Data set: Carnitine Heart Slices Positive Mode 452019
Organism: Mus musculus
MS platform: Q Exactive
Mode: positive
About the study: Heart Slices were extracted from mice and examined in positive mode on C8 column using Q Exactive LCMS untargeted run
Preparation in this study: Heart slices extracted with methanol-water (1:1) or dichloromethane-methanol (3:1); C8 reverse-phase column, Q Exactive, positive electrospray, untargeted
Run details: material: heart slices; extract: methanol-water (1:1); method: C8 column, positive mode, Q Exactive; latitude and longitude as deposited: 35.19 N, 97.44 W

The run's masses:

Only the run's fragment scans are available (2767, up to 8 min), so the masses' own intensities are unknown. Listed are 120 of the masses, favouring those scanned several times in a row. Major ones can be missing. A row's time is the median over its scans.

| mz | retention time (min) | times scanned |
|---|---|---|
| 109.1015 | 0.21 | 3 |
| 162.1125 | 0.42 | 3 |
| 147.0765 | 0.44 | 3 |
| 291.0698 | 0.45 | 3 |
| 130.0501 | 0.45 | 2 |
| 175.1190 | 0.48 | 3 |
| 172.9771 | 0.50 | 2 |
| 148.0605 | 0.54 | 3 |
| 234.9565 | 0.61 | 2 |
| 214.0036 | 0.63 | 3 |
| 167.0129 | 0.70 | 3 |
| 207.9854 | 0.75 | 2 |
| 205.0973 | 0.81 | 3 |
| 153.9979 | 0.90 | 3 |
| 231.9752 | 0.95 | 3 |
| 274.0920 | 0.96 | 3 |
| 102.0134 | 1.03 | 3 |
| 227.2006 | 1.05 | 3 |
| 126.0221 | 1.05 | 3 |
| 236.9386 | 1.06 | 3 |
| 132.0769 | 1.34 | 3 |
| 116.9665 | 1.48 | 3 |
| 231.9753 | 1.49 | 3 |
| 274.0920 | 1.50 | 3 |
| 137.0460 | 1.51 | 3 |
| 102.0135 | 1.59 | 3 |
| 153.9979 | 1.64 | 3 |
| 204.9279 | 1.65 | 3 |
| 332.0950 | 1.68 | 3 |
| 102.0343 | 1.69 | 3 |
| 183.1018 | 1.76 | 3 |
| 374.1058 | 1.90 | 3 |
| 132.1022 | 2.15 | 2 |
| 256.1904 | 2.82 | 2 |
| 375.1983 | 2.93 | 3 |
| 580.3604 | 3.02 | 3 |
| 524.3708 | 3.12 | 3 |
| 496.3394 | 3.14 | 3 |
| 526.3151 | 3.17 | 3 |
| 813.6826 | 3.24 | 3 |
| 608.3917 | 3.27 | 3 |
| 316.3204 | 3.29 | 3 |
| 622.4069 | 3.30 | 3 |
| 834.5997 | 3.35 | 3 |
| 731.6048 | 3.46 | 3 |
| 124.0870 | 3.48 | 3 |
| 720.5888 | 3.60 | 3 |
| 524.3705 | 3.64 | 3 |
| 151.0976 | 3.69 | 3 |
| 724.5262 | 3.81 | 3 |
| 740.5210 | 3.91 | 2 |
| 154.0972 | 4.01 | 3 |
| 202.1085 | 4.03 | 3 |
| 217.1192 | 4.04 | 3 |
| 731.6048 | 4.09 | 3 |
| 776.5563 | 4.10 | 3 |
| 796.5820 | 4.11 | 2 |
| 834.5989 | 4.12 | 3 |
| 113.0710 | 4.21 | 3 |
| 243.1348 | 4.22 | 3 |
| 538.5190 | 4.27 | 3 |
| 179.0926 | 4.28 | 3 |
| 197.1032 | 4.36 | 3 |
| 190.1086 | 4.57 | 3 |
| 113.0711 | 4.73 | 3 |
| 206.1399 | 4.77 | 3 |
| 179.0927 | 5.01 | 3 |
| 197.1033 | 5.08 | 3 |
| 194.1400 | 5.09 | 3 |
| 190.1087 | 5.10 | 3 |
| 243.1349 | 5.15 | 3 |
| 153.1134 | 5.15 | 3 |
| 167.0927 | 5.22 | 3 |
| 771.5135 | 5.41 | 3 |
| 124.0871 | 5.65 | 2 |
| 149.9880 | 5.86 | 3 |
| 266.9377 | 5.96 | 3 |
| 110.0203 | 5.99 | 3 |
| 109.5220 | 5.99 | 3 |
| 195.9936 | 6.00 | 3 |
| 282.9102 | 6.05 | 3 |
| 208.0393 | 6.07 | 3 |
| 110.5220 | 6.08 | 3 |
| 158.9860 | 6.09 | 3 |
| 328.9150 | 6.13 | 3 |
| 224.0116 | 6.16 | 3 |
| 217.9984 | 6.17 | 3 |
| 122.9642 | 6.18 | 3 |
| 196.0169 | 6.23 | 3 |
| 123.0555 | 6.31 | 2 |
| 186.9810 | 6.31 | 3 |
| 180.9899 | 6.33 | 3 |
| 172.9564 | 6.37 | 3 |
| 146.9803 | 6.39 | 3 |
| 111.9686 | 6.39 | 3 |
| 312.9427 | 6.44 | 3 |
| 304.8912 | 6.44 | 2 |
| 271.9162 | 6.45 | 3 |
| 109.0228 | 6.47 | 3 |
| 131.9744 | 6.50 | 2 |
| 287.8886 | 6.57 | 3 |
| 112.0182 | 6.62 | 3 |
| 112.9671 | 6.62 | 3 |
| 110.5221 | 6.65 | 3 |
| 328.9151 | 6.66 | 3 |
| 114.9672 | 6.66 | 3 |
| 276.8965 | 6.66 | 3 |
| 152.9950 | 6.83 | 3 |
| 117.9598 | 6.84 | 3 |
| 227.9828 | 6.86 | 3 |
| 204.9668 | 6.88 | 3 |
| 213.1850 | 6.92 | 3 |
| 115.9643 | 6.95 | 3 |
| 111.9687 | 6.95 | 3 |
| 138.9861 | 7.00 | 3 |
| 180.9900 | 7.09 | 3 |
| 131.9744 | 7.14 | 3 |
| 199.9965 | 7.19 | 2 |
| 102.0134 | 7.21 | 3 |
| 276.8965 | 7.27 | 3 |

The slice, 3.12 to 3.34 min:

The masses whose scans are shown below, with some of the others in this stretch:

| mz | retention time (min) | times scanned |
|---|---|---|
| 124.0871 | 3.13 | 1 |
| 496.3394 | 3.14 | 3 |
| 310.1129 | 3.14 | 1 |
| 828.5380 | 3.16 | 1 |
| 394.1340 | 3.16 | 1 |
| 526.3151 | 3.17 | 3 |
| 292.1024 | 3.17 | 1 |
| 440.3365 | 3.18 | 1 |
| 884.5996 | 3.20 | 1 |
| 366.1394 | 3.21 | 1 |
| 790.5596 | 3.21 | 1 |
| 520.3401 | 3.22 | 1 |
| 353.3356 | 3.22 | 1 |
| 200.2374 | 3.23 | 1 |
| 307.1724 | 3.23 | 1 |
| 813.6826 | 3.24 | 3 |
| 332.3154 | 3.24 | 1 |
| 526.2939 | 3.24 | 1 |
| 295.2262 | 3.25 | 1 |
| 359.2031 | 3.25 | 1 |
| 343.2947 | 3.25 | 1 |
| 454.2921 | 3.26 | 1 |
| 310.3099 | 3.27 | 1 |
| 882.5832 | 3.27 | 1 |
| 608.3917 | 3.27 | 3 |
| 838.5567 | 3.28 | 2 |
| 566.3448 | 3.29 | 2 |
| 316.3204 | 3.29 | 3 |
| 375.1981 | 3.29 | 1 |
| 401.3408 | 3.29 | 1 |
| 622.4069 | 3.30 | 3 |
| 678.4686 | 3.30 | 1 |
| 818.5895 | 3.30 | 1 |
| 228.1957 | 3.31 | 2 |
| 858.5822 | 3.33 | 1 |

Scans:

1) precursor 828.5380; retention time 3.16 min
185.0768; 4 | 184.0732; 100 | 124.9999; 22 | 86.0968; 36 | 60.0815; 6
Tentative composition C44H79NO11P+. Estimated probability 0.87.
Fragment ions:
- 184.0732 C5H15NO4P+
- 124.9999 C2H6O4P+
- 86.0968 C5H12N+
- 60.0815 C3H10N+

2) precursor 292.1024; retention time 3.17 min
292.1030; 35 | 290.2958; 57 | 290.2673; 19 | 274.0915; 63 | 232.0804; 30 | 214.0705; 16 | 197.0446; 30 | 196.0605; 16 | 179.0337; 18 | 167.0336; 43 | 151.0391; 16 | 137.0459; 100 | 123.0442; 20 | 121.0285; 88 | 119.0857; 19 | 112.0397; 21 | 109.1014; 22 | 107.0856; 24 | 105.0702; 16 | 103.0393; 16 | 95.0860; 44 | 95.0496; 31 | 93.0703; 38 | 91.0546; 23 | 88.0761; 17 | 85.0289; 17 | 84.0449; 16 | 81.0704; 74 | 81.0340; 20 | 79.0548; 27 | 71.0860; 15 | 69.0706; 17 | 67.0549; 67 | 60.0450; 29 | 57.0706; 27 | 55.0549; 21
C11H18NO8+; most likely C11H17NO8 as [M+H]+. No structure assigned. Estimated probability 0.76.
Candidates, with the chance of each:
- 0.23 5-N-Acetyl-2-deoxy-2,3-didehydro-neuraminic acid, CC(=O)NC1C(O)C=C(C(=O)O)OC1C(O)C(O)CO as [M+H]+
- 0.22 N-acetylneuraminate, CC(=O)NC1C(O)CC(O)(C(=O)O)OC1C(O)C(O)CO as [M+H-H2O]+
- 0.03 CC(=O)NC1C2CC(O)(OC1C(O)C(O)CO)C(=O)O2 as [M+H]+
- 0.52 something else
Fragment ions:
- 292.1030 C11H18NO8+ precursor
- 197.0446 C9H9O5+
- 196.0605 C9H10NO4+
- 179.0337 C9H7O4+
- 167.0336 C8H7O4+
- 151.0391 C8H7O3+
- 123.0442 C7H7O2+
- 121.0285 C7H5O2+
- 119.0857 C9H11+
- 112.0397 C5H6NO2+
- 109.1014 C8H13+
- 107.0856 C8H11+
- 105.0702 C8H9+
- 103.0393 C4H7O3+
- 95.0860 C7H11+
- 95.0496 C6H7O+
- 93.0703 C7H9+
- 91.0546 C7H7+
- 88.0761 C4H10NO+
- 85.0289 C4H5O2+
- 84.0449 C4H6NO+
- 81.0704 C6H9+
- 81.0340 C5H5O+
- 79.0548 C6H7+
- 71.0860 C5H11+
- 69.0706 C5H9+
- 67.0549 C5H7+
- 60.0450 C2H6NO+
- 57.0706 C4H9+
- 55.0549 C4H7+

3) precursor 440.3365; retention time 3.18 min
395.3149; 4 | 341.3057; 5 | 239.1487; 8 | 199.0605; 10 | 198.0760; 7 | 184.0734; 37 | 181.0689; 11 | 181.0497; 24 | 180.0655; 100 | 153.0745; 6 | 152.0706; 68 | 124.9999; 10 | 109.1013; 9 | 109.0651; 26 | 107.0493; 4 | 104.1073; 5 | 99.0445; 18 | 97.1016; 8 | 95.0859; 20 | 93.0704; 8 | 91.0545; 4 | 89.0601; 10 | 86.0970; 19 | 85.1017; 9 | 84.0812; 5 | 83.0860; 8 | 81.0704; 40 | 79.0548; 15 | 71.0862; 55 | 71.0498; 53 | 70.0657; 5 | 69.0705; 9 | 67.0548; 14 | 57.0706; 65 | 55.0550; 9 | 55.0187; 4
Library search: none. Formula: undetermined. Low-mass fragments fit 109.1013 C8H13+, 109.0651 C7H9O+, 104.1073 C5H14NO+, 99.0445 C5H7O2+, 97.1016 C7H13+, 95.0859 C7H11+, 93.0704 C7H9+, 89.0601 C4H9O2+, 86.0970 C5H12N+, 85.1017 C6H13+, 83.0860 C6H11+, 81.0704 C6H9+, 79.0548 C6H7+, 71.0862 C5H11+, 71.0498 C4H7O+, 70.0657 C4H8N+, 69.0705 C5H9+, 67.0548 C5H7+, 57.0706 C4H9+, 55.0550 C4H7+.

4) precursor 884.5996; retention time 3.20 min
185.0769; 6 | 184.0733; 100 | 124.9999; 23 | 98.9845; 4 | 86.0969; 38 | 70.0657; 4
Tentatively CCCCCC=CCC=CCCCCCCCCCC(=O)OC(COC(=O)CCCCCCC1C(O)CC(=O)C1C=CC(O)CCCCC)COP(=O)([O-])OCC[N+](C)(C)C or a related isomer (C48H86NO11P, [M+H]+). Estimated probability 0.51.
Fragment ions:
- 184.0733 C5H15NO4P+
- 124.9999 C2H6O4P+
- 98.9845 H4O4P+
- 86.0969 C5H12N+
- 70.0657 C4H8N+

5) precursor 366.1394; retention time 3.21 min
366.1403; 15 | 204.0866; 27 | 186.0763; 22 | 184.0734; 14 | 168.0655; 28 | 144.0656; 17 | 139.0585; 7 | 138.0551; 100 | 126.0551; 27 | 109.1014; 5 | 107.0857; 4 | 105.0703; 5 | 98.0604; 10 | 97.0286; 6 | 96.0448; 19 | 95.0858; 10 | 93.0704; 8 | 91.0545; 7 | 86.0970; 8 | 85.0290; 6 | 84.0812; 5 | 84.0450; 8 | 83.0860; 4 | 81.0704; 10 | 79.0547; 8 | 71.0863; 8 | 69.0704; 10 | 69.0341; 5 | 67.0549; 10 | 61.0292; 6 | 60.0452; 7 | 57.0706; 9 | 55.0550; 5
C14H24NO10+; most likely C14H25NO11 as [M+H-H2O]+. No structure assigned. Estimated probability 0.93. Likely class: Organooxygen compounds.
Candidates for C14H25NO11 [M+H-H2O]+, with the chance of each:
- 0.15 Gal.beta.1-4GlcNAc, CC(=O)NC1C(O)OC(CO)C(OC2OC(CO)C(O)C(O)C2O)C1O
- 0.06 Glycan Lacto-N-biose, CC(=O)NC1C(O)OC(CO)C(O)C1OC1OC(CO)C(O)C(O)C1O
- 0.05 beta-Galf-(1->4)-GlcpNAc, CC(=O)NC1C(O)OC(CO)C(OC2OC(C(O)CO)C(O)C2O)C1O
- 0.74 something else
Fragment ions:
- 366.1403 C14H24NO10+ precursor
- 204.0866 C8H14NO5+
- 186.0763 C8H12NO4+
- 168.0655 C8H10NO3+
- 144.0656 C6H10NO3+
- 138.0551 C7H8NO2+
- 126.0551 C6H8NO2+
- 109.1014 C8H13+
- 107.0857 C8H11+
- 105.0703 C8H9+
- 98.0604 C5H8NO+
- 97.0286 C5H5O2+
- 96.0448 C5H6NO+
- 95.0858 C7H11+
- 93.0704 C7H9+
- 91.0545 C7H7+
- 86.0970 C5H12N+
- 85.0290 C4H5O2+
- 84.0812 C5H10N+
- 84.0450 C4H6NO+
- 83.0860 C6H11+
- 81.0704 C6H9+
- 79.0547 C6H7+
- 71.0863 C5H11+
- 69.0704 C5H9+
- 69.0341 C4H5O+
- 67.0549 C5H7+
- 61.0292 C2H5O2+
- 60.0452 C2H6NO+
- 57.0706 C4H9+
- 55.0550 C4H7+

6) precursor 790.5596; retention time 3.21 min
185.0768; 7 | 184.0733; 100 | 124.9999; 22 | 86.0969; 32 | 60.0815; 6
Tentatively the lipid PC 34:2;O2 (C42H80NO10P, [M+H]+). Estimated probability 0.64.
Fragment ions:
- 184.0733 C5H15NO4P+
- 124.9999 C2H6O4P+
- 86.0969 C5H12N+
- 60.0815 C3H10N+

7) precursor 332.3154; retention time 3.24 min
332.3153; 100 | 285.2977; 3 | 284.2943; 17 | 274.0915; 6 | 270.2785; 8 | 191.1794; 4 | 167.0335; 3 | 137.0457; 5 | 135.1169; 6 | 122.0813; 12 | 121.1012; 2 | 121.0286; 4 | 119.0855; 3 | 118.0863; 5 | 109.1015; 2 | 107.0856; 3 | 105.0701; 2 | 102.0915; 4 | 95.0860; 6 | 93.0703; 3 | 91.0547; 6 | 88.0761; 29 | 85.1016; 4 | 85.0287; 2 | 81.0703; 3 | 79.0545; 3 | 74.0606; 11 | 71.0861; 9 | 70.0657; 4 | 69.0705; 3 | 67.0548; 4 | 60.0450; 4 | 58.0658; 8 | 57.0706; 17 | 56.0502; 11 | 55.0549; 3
Tentative composition C19H42NO3+. This spectrum alone may not be enough to confirm it. Estimated probability 0.71.
Fragment ions:
- 332.3153 C19H42NO3+ precursor
- 284.2943 C18H38NO+ (loss of CH4O2)
- 135.1169 C10H15+
- 122.0813 C4H12NO3+
- 121.1012 C9H13+
- 119.0855 C9H11+
- 118.0863 C5H12NO2+
- 109.1015 C8H13+
- 107.0856 C8H11+
- 105.0701 C8H9+
- 102.0915 C5H12NO+
- 95.0860 C7H11+
- 93.0703 C7H9+
- 91.0547 C7H7+
- 88.0761 C4H10NO+
- 85.1016 C6H13+
- 85.0287 C4H5O2+
- 81.0703 C6H9+
- 79.0545 C6H7+
- 74.0606 C3H8NO+
- 71.0861 C5H11+
- 70.0657 C4H8N+
- 69.0705 C5H9+
- 67.0548 C5H7+
- 60.0450 C2H6NO+
- 58.0658 C3H8N+
- 57.0706 C4H9+
- 56.0502 C3H6N+
- 55.0549 C4H7+

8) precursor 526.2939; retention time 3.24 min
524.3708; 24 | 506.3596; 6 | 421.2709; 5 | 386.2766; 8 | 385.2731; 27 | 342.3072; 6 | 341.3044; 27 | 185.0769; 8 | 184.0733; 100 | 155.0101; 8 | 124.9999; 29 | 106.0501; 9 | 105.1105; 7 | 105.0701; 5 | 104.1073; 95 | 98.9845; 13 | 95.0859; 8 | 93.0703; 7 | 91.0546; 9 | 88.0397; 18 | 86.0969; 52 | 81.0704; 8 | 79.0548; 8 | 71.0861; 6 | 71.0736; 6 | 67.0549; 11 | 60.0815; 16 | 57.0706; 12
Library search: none. Formula: undetermined. Low-mass fragments fit 106.0501 C3H8NO3+, 104.1073 C5H14NO+, 95.0859 C7H11+, 93.0703 C7H9+, 91.0546 C7H7+, 88.0397 C3H6NO2+, 86.0969 C5H12N+, 81.0704 C6H9+, 79.0548 C6H7+, 71.0861 C5H11+, 67.0549 C5H7+, 60.0815 C3H10N+, 57.0706 C4H9+. Possible markers: 104.1073 (choline).

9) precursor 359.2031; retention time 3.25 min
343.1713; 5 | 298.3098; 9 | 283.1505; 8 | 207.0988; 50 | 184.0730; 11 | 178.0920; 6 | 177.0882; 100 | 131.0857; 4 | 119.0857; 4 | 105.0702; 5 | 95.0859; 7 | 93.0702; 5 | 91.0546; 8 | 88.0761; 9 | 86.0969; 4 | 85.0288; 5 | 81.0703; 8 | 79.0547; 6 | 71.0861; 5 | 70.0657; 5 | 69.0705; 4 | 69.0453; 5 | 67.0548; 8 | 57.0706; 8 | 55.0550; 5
Tentative composition C14H27N6O5+. Estimated probability 0.66.
Fragment ions:
- 207.0988 C7H15N2O5+
- 131.0857 C10H11+
- 119.0857 C9H11+
- 105.0702 C8H9+
- 95.0859 C7H11+
- 93.0702 C7H9+
- 91.0546 C7H7+
- 88.0761 C4H10NO+
- 86.0969 C5H12N+
- 85.0288 C4H5O2+
- 81.0703 C6H9+
- 79.0547 C6H7+
- 71.0861 C5H11+
- 70.0657 C4H8N+
- 69.0705 C5H9+
- 69.0453 C3H5N2+
- 67.0548 C5H7+
- 57.0706 C4H9+
- 55.0550 C4H7+

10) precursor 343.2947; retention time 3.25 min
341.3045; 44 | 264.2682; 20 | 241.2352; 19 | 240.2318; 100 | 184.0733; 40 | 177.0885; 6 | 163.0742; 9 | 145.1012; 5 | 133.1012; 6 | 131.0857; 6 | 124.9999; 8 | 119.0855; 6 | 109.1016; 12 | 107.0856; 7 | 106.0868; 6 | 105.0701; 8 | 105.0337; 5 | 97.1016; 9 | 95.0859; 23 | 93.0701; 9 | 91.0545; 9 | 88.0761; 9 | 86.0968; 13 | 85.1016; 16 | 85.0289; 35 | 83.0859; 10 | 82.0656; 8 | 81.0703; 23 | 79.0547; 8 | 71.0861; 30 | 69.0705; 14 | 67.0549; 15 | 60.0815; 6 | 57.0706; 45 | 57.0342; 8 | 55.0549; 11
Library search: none. Formula: undetermined. Low-mass fragments fit 133.1012 C10H13+, 131.0857 C10H11+, 119.0855 C9H11+, 109.1016 C8H13+, 107.0856 C8H11+, 106.0868 C4H12NO2+, 105.0701 C8H9+, 97.1016 C7H13+, 95.0859 C7H11+, 93.0701 C7H9+, 91.0545 C7H7+, 88.0761 C4H10NO+, 86.0968 C5H12N+, 85.1016 C6H13+, 85.0289 C4H5O2+, 83.0859 C6H11+, 82.0656 C5H8N+, 81.0703 C6H9+, 79.0547 C6H7+, 71.0861 C5H11+, 69.0705 C5H9+, 67.0549 C5H7+, 60.0815 C3H10N+, 57.0706 C4H9+, 57.0342 C3H5O+, 55.0549 C4H7+. Possible markers: 85.0289 (the acylcarnitine marker).

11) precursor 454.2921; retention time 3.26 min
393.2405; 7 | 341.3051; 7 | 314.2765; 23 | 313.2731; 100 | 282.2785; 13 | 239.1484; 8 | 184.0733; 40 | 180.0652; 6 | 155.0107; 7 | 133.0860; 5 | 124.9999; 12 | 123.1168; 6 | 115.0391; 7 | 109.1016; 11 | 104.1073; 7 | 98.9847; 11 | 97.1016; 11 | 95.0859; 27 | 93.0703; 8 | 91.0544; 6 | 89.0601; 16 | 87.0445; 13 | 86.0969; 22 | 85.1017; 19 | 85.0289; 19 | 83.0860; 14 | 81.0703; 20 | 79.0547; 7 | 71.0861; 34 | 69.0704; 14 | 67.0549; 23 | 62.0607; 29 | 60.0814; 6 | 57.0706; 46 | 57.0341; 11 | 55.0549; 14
Ion formula C21H45NO7P+; adduct and structure open. Estimated probability 1.00.
Fragment ions:
- 393.2405 C19H38O6P+ (loss of C2H7NO)
- 184.0733 C5H15NO4P+
- 180.0652 C9H10NO3+
- 155.0107 C3H8O5P+
- 133.0860 C6H13O3+
- 124.9999 C2H6O4P+
- 123.1168 C9H15+
- 115.0391 C5H7O3+
- 109.1016 C8H13+
- 104.1073 C5H14NO+
- 98.9847 H4O4P+
- 97.1016 C7H13+
- 95.0859 C7H11+
- 93.0703 C7H9+
- 91.0544 C7H7+
- 89.0601 C4H9O2+
- 87.0445 C4H7O2+
- 86.0969 C5H12N+
- 85.1017 C6H13+
- 85.0289 C4H5O2+
- 83.0860 C6H11+
- 81.0703 C6H9+
- 79.0547 C6H7+
- 71.0861 C5H11+
- 69.0704 C5H9+
- 67.0549 C5H7+
- 62.0607 C2H8NO+
- 60.0814 C3H10N+
- 57.0706 C4H9+
- 57.0341 C3H5O+
- 55.0549 C4H7+

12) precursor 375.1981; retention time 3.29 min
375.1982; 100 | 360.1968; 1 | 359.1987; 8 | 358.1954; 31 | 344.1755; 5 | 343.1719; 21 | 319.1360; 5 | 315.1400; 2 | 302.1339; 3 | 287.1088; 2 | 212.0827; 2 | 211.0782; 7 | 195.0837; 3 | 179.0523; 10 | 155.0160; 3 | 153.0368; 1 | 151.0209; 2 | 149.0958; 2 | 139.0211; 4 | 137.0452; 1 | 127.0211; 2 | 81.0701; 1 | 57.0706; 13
Likely iron adduct ion: FeC18H38NOCl+. Estimated probability 0.62.

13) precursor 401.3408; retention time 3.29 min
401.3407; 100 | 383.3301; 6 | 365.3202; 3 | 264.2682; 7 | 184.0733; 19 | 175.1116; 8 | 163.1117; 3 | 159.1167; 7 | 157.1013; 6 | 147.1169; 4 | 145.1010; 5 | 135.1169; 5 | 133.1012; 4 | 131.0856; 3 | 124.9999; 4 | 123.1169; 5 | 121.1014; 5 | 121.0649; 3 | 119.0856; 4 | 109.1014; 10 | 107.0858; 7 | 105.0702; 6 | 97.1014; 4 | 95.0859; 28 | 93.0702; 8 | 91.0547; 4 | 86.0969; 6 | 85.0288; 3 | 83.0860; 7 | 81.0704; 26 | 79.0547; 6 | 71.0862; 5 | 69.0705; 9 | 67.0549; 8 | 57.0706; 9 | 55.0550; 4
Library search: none. Formula: undetermined. Precursor loses 2 H2O to 365.3202. Low-mass fragments fit 159.1167 C12H15+, 157.1013 C12H13+, 147.1169 C11H15+, 145.1010 C11H13+, 135.1169 C10H15+, 133.1012 C10H13+, 131.0856 C10H11+, 123.1169 C9H15+, 121.1014 C9H13+, 121.0649 C8H9O+, 119.0856 C9H11+, 109.1014 C8H13+, 107.0858 C8H11+, 105.0702 C8H9+, 97.1014 C7H13+, 95.0859 C7H11+, 93.0702 C7H9+, 91.0547 C7H7+, 86.0969 C5H12N+, 85.0288 C4H5O2+, 83.0860 C6H11+, 81.0704 C6H9+, 79.0547 C6H7+, 71.0862 C5H11+, 69.0705 C5H9+, 67.0549 C5H7+, 57.0706 C4H9+, 55.0550 C4H7+.

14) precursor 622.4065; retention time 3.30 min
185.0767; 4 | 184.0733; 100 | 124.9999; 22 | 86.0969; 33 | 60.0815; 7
Likely the lipid PC 23:1;O (C31H60NO9P, [M+H]+). Estimated probability 0.80.
Fragment ions:
- 184.0733 C5H15NO4P+
- 124.9999 C2H6O4P+
- 86.0969 C5H12N+
- 60.0815 C3H10N+

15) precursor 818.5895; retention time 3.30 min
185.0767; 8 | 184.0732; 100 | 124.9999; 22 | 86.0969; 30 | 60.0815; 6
Tentatively the lipid PC 36:2;O2 (C44H84NO10P, [M+H]+). Estimated probability 0.68.
Fragment ions:
- 184.0732 C5H15NO4P+
- 124.9999 C2H6O4P+
- 86.0969 C5H12N+
- 60.0815 C3H10N+

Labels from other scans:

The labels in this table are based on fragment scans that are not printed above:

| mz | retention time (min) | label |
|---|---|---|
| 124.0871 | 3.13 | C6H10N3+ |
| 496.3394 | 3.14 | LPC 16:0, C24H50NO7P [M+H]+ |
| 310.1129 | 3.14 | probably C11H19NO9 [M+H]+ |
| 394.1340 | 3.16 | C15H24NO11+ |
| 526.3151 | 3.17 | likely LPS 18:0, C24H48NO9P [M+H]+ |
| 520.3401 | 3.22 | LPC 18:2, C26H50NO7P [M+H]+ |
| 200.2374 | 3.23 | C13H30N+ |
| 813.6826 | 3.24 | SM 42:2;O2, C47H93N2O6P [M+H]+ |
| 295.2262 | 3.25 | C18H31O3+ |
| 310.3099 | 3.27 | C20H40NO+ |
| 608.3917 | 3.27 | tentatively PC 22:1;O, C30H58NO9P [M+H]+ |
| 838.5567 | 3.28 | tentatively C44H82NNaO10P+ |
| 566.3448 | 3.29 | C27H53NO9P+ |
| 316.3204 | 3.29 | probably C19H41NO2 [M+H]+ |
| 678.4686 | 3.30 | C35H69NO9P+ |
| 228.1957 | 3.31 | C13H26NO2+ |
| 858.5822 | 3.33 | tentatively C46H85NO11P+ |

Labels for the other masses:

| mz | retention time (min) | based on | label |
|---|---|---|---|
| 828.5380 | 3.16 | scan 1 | tentatively C44H79NO11P+ |
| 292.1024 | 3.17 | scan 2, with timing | probably [M+H-H2O]+ of the molecule that gives 310.1129 (C11H19NO9) |
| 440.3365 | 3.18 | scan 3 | no label |
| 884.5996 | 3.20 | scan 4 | tentatively CCCCCC=CCC=CCCCCCCCCCC(=O)OC(COC(=O)CCCCCCC1C(O)CC(=O)C1C=CC(O)CCCCC)COP(=O)([O-])OCC[N+](C)(C)C or an isomer, C48H86NO11P [M+H]+ |
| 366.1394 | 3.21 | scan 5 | probably C14H25NO11 [M+H-H2O]+ |
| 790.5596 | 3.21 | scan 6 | tentatively PC 34:2;O2, C42H80NO10P [M+H]+ |
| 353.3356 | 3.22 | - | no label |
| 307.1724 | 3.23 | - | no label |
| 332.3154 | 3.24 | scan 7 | tentatively C19H42NO3+ |
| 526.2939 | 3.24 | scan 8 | no label |
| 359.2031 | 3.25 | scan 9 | tentatively C14H27N6O5+ |
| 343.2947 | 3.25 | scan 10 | no label |
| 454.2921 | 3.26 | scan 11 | C21H45NO7P+ |
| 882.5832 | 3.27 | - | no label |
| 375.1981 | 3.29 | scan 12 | probably an iron adduct ion |
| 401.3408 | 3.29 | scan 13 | no label |
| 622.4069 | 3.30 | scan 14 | likely PC 23:1;O, C31H60NO9P [M+H]+ |
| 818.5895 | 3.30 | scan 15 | tentatively PC 36:2;O2, C44H84NO10P [M+H]+ |

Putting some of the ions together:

- At 3.14 min, 2 masses probably come from one molecule, C11H19NO9: 310.1129 [M+H]+ and 292.1024 [M+H-H2O]+.